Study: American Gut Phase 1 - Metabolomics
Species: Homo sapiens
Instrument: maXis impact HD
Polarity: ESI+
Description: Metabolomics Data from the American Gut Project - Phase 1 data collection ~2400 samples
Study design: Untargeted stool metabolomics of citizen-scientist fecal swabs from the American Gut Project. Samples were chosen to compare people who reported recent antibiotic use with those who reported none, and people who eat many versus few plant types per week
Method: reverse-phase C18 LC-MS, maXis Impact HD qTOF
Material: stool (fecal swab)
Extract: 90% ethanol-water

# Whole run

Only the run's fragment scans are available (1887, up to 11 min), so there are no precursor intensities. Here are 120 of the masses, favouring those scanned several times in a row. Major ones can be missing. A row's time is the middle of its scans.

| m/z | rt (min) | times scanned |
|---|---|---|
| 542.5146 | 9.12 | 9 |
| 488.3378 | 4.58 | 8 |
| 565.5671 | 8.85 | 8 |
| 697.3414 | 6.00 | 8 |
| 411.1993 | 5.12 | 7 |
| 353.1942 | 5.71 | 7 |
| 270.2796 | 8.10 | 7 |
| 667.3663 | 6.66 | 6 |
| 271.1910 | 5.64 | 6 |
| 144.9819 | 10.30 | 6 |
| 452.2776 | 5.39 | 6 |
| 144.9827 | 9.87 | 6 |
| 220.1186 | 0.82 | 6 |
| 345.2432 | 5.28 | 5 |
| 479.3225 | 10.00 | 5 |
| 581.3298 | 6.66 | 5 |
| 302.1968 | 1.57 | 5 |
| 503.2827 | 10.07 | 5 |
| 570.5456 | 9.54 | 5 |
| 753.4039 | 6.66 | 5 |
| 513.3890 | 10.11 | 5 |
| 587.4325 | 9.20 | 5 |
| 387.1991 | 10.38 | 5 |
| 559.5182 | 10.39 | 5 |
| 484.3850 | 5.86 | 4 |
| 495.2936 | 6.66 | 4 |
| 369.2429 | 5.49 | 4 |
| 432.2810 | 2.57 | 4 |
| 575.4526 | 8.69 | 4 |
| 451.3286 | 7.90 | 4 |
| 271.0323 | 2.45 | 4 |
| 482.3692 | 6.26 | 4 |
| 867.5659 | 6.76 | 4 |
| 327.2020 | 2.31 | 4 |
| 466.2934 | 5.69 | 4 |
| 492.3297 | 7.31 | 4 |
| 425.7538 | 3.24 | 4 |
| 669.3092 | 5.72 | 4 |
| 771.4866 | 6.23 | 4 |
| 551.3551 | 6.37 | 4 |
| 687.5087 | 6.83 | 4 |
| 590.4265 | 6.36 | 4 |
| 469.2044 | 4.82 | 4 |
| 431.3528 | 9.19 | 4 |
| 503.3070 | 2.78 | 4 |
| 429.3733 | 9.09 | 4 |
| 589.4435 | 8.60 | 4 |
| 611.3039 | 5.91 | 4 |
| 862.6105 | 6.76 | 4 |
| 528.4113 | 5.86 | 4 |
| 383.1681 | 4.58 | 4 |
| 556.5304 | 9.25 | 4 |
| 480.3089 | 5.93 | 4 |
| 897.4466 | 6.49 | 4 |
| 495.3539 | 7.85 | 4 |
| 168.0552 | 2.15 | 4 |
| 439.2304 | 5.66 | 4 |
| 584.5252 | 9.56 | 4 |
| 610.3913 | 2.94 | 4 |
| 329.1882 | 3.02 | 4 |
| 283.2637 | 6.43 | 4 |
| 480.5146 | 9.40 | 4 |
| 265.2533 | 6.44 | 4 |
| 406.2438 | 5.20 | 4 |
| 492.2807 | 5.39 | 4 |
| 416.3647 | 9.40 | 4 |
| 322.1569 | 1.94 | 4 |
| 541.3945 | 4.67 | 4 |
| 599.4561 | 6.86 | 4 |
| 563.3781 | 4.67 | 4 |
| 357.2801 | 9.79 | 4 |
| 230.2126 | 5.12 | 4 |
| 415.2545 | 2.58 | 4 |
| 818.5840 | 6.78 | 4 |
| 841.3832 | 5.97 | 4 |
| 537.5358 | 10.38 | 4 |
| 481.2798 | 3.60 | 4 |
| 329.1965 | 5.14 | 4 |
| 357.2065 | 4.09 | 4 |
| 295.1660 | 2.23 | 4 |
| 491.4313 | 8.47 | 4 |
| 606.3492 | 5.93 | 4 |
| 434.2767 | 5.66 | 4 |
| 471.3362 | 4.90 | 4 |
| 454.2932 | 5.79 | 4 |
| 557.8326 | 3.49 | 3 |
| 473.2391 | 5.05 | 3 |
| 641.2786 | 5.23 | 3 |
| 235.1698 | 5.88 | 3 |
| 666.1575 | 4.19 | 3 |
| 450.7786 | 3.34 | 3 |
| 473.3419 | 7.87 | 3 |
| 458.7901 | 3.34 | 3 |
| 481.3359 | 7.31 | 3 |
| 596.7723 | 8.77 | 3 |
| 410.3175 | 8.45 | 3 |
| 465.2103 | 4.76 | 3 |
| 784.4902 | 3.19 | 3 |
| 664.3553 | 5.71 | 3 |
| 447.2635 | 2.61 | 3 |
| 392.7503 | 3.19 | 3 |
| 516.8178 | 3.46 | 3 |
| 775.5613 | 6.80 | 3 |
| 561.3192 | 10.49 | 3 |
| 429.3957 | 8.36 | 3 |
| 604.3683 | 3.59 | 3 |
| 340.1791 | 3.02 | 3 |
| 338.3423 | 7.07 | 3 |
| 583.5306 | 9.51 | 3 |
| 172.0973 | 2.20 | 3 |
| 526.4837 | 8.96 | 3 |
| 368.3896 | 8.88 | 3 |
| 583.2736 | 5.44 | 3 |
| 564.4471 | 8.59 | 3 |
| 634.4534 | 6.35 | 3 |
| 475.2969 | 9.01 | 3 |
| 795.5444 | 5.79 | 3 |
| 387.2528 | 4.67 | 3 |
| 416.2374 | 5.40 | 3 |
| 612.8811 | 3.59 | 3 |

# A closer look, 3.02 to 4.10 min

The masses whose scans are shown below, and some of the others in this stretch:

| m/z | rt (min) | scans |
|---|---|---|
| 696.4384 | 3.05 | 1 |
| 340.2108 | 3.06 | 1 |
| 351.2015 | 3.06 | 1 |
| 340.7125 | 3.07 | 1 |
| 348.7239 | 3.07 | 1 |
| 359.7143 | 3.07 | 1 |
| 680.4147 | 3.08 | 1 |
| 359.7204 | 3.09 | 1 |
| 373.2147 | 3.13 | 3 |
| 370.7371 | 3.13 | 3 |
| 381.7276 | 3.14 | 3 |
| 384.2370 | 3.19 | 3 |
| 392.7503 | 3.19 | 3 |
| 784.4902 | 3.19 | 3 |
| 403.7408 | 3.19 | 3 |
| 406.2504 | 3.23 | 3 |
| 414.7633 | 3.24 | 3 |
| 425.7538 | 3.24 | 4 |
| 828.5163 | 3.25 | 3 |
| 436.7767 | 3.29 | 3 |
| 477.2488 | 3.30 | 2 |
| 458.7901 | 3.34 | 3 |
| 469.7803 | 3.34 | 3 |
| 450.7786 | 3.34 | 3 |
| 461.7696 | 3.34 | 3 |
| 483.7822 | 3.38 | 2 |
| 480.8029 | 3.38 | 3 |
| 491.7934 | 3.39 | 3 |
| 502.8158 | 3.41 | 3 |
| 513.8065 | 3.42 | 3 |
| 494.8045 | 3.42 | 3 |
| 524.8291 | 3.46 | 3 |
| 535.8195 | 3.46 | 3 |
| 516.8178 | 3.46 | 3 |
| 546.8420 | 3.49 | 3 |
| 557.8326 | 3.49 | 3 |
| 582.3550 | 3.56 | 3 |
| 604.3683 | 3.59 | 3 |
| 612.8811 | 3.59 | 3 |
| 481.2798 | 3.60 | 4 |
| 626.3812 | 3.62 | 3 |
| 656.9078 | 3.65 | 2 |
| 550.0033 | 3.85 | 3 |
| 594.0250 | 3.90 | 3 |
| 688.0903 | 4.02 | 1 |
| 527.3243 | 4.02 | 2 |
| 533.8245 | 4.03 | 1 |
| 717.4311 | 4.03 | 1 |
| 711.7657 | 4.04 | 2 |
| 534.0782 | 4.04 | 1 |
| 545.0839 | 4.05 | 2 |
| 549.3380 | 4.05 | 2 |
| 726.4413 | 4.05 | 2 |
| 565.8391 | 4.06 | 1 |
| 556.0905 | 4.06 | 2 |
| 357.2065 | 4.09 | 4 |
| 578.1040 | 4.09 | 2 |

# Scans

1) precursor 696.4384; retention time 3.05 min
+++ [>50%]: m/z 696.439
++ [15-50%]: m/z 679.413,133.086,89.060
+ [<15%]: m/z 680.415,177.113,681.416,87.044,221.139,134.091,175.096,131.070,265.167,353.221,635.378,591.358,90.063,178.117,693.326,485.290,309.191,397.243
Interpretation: [M+NH4]+ of C30H62O16, probably HO-PEG15-OH, OCCOCCOCCOCCOCCOCCOCCOCCOCCOCCOCCOCCOCCOCCOCCO. Class: Organooxygen compounds.
Chance of each structure for C30H62O16 [M+NH4]+: HO-PEG15-OH, OCCOCCOCCOCCOCCOCCOCCOCCOCCOCCOCCOCCOCCOCCOCCO 0.76; not listed 0.24
Peaks: 696.439 C30H66NO16+ (precursor); 679.413 C30H63O16+ loss of NH3; 175.096 C8H15O4+; 131.070 C6H11O3+; 89.060 C4H9O2+ (piece *CCOCCO); 87.044 C4H7O2+

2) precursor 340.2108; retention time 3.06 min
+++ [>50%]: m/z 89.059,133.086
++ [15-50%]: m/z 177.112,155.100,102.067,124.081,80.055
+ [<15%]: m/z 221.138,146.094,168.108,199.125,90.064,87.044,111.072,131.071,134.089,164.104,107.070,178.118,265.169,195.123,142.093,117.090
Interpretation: Ranked ion formulas (unconfirmed): C18H30NO5+ 0.20. By mass alone: 89.059 C4H9O2+, 87.044 C4H7O2+.

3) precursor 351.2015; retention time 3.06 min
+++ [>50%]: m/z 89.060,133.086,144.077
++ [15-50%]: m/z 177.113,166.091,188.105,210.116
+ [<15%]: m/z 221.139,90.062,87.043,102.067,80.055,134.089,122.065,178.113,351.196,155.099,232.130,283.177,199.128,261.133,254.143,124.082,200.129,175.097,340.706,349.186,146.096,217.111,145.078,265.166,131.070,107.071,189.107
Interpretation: Best ion formula, uncertain: C16H31O8+. Another ion of the same compound would help confirm this.
Peaks: 89.060 C4H9O2+; 87.043 C4H7O2+

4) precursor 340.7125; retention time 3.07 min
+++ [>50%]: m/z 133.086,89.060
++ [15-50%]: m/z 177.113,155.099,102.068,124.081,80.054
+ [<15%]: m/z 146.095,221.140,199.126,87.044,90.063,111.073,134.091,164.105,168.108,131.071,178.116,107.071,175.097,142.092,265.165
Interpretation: By mass alone: 89.060 C4H9O2+, 87.044 C4H7O2+.

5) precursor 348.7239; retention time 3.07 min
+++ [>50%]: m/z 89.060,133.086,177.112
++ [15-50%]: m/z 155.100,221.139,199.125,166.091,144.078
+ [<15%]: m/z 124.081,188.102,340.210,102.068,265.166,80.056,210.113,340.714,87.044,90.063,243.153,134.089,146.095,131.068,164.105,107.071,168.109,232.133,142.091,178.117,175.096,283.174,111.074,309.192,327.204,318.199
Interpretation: By mass alone: 89.060 C4H9O2+, 87.044 C4H7O2+.

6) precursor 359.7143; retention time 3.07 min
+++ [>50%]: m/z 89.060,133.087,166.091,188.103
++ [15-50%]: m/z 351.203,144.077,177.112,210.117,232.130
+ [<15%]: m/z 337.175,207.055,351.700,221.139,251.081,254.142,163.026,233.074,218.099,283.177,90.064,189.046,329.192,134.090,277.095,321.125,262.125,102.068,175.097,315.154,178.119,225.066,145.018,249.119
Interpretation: By mass alone: 89.060 C4H9O2+.

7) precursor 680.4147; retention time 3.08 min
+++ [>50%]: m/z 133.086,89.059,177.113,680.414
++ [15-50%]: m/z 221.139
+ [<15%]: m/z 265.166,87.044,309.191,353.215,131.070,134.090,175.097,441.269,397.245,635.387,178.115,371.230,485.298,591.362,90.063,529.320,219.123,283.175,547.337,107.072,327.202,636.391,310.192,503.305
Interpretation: [M+H]+ of C30H62O16, probably HO-PEG15-OH, OCCOCCOCCOCCOCCOCCOCCOCCOCCOCCOCCOCCOCCOCCOCCO. What was isolated is the M+1 isotope of that ion.

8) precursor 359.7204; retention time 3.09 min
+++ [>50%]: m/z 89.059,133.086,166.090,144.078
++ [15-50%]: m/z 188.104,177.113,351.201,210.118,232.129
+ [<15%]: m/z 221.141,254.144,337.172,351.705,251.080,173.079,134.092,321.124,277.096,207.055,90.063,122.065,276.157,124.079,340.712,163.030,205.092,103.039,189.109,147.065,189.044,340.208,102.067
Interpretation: By mass alone: 89.059 C4H9O2+.

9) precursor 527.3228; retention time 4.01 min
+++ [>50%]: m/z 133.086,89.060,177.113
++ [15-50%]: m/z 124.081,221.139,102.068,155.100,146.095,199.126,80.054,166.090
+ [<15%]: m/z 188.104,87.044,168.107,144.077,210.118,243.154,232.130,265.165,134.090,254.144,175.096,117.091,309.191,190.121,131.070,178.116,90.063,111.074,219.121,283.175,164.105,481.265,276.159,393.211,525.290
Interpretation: Best ion formula, uncertain: C28H47O9+. This scan alone may not settle the call.
Peaks: 309.191 C14H29O7+; 265.165 C12H25O6+; 175.096 C8H15O4+; 131.070 C6H11O3+; 117.091 C6H13O2+; 89.060 C4H9O2+; 87.044 C4H7O2+

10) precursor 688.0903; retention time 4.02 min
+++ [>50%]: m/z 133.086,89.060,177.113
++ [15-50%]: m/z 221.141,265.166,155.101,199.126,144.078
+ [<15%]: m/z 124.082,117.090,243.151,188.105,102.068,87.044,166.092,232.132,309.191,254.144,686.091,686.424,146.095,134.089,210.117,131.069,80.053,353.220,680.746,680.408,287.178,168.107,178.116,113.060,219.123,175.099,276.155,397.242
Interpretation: By mass alone: 89.060 C4H9O2+, 87.044 C4H7O2+.

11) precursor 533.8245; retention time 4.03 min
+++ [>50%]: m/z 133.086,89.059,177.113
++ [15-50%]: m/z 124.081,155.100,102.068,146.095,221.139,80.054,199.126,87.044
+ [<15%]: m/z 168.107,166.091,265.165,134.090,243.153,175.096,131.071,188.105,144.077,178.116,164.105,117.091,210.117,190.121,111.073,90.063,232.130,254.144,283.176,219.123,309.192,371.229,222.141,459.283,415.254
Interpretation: By mass alone: 131.071 C6H11O3+, 89.059 C4H9O2+, 87.044 C4H7O2+.

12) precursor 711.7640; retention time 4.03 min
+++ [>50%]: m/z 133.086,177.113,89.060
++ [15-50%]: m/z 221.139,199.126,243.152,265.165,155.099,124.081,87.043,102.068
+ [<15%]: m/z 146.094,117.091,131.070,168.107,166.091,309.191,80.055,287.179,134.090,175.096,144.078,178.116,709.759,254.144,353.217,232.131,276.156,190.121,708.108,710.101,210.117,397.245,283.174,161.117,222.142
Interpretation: By mass alone: 89.060 C4H9O2+, 87.043 C4H7O2+.

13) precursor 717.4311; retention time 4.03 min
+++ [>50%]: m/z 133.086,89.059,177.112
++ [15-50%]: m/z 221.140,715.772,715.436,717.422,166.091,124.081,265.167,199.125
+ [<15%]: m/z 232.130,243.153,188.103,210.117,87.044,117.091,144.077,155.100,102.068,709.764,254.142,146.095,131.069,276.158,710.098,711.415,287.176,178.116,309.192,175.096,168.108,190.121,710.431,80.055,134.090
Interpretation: Best ion formula, uncertain: C33H65O16+. This scan alone may not settle the call.
Chance of each structure for C33H64O16 [M+H]+: O=C(O)CCCCCCCC(=O)OCCOCCOCCOCCOCCOCCOCCOCCOCCOCCOCCOCCO (in silico) 0.11; not listed 0.89
Peaks: 717.422 C33H65O16+ (precursor); 309.192 C14H29O7+; 175.096 C8H15O4+; 117.091 C6H13O2+; 89.059 C4H9O2+; 87.044 C4H7O2+

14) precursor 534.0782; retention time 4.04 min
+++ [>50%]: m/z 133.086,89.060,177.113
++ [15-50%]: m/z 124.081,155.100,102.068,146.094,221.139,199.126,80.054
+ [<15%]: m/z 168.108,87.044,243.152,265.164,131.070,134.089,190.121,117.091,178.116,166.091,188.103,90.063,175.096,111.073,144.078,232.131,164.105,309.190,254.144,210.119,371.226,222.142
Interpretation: By mass alone: 117.091 C6H13O2+, 89.060 C4H9O2+, 87.044 C4H7O2+.

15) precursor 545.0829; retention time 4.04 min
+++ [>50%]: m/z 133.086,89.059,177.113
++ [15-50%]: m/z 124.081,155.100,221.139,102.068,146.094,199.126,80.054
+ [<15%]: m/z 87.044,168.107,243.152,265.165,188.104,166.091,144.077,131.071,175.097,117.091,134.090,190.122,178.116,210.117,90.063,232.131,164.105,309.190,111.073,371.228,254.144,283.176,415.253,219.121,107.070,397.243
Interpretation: By mass alone: 131.071 C6H11O3+, 117.091 C6H13O2+, 89.059 C4H9O2+, 87.044 C4H7O2+.

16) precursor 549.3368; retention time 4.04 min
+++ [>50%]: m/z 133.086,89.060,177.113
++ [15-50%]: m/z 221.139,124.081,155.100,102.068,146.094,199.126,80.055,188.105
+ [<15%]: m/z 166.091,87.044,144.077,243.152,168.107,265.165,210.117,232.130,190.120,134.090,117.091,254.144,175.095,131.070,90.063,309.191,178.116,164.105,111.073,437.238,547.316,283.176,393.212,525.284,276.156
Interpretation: By mass alone: 131.070 C6H11O3+, 117.091 C6H13O2+, 89.060 C4H9O2+, 87.044 C4H7O2+.

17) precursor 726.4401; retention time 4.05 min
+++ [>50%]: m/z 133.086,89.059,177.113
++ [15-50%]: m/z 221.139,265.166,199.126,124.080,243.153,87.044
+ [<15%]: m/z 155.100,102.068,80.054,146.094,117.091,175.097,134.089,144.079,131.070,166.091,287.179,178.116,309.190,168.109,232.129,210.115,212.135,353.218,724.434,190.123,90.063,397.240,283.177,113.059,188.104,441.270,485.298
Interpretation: By mass alone: 117.091 C6H13O2+, 89.059 C4H9O2+, 87.044 C4H7O2+.

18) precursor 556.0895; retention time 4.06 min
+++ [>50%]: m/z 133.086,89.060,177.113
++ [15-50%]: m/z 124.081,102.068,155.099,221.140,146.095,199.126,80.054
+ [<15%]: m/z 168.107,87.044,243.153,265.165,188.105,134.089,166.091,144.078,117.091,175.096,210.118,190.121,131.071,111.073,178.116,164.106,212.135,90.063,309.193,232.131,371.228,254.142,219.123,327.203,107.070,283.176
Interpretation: By mass alone: 117.091 C6H13O2+, 89.060 C4H9O2+, 87.044 C4H7O2+.

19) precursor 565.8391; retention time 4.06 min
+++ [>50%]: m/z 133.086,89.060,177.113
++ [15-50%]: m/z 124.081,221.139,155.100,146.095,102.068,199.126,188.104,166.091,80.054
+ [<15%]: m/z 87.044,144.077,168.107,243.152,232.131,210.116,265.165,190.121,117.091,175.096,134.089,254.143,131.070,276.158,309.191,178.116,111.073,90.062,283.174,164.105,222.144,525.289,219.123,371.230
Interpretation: By mass alone: 89.060 C4H9O2+, 87.044 C4H7O2+.

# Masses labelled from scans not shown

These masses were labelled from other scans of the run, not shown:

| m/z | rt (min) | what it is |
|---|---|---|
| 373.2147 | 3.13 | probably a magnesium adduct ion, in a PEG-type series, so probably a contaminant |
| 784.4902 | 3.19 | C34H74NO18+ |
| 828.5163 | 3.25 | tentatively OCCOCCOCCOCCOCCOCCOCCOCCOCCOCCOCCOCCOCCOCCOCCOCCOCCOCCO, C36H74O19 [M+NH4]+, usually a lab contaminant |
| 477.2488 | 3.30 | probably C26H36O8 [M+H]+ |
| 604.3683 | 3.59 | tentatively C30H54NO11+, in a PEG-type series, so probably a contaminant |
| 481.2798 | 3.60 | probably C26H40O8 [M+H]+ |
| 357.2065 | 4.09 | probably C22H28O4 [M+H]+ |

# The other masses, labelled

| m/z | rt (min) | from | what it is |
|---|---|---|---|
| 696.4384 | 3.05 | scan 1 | likely HO-PEG15-OH, C30H62O16 [M+NH4]+, usually a lab contaminant |
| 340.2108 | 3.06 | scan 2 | unknown |
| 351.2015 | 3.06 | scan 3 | tentatively C16H31O8+, in a PEG-type series, so probably a contaminant |
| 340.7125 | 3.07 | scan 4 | unknown |
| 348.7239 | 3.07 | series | probably a PEG-type polymer or detergent, in a series 44.026 Da apart in neutral mass |
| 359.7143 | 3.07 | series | probably a PEG-type polymer or detergent, in a series 44.026 Da apart in neutral mass |
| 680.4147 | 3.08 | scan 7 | perhaps an isotope peak of C30H63O16+ |
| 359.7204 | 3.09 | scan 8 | unknown |
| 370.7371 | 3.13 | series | probably a PEG-type polymer or detergent, in a series 44.026 Da apart in neutral mass |
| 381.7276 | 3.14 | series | probably a PEG-type polymer or detergent, in a series 44.026 Da apart in neutral mass |
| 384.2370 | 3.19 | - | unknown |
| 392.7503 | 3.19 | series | probably a PEG-type polymer or detergent, in a series 44.026 Da apart in neutral mass |
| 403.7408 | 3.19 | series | probably a PEG-type polymer or detergent, in a series 44.026 Da apart in neutral mass |
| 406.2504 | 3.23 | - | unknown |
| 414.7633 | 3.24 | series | probably a PEG-type polymer or detergent, in a series 44.026 Da apart in neutral mass |
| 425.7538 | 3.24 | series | probably a PEG-type polymer or detergent, in a series 44.026 Da apart in neutral mass |
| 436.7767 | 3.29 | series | probably a PEG-type polymer or detergent, in a series 44.026 Da apart in neutral mass |
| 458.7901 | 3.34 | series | probably a PEG-type polymer or detergent, in a series 44.026 Da apart in neutral mass |
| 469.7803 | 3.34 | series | probably a PEG-type polymer or detergent, in a series 44.026 Da apart in neutral mass |
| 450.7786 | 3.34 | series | probably a PEG-type polymer or detergent, in a series 44.026 Da apart in neutral mass |
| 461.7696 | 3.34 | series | probably a PEG-type polymer or detergent, in a series 44.026 Da apart in neutral mass |
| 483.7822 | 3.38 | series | probably a PEG-type polymer or detergent, in a series 44.026 Da apart in neutral mass |
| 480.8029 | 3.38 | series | probably a PEG-type polymer or detergent, in a series 44.026 Da apart in neutral mass |
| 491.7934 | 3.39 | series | probably a PEG-type polymer or detergent, in a series 44.026 Da apart in neutral mass |
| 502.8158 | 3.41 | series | probably a PEG-type polymer or detergent, in a series 44.026 Da apart in neutral mass |
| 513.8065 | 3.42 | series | probably a PEG-type polymer or detergent, in a series 44.026 Da apart in neutral mass |
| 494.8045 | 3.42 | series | probably a PEG-type polymer or detergent, in a series 44.026 Da apart in neutral mass |
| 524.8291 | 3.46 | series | probably a PEG-type polymer or detergent, in a series 44.026 Da apart in neutral mass |
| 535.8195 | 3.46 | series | probably a PEG-type polymer or detergent, in a series 44.026 Da apart in neutral mass |
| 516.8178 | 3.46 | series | probably a PEG-type polymer or detergent, in a series 44.026 Da apart in neutral mass |
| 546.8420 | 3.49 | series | probably a PEG-type polymer or detergent, in a series 44.026 Da apart in neutral mass |
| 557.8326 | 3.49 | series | probably a PEG-type polymer or detergent, in a series 44.026 Da apart in neutral mass |
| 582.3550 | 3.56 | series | probably a PEG-type polymer or detergent, in a series 44.026 Da apart in neutral mass |
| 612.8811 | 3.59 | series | probably a PEG-type polymer or detergent, in a series 44.026 Da apart in neutral mass |
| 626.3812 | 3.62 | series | probably a PEG-type polymer or detergent, in a series 44.026 Da apart in neutral mass |
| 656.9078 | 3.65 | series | probably a PEG-type polymer or detergent, in a series 44.026 Da apart in neutral mass |
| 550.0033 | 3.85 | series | probably a PEG-type polymer or detergent, in a series 44.026 Da apart in neutral mass |
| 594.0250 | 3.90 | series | probably a PEG-type polymer or detergent, in a series 44.026 Da apart in neutral mass |
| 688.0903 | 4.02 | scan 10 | unknown |
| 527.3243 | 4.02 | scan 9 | tentatively C28H47O9+, in a PEG-type series, so probably a contaminant |
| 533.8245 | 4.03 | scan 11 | unknown |
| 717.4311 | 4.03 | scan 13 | tentatively C33H65O16+ |
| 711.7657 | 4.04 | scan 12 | unknown |
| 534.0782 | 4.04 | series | probably a PEG-type polymer or detergent, in a series 44.026 Da apart in neutral mass |
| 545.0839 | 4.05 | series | probably a PEG-type polymer or detergent, in a series 44.026 Da apart in neutral mass |
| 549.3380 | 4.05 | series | probably a PEG-type polymer or detergent, in a series 44.026 Da apart in neutral mass |
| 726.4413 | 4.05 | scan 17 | unknown |
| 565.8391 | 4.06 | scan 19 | unknown |
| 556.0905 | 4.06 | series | probably a PEG-type polymer or detergent, in a series 44.026 Da apart in neutral mass |
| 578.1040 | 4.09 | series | probably a PEG-type polymer or detergent, in a series 44.026 Da apart in neutral mass |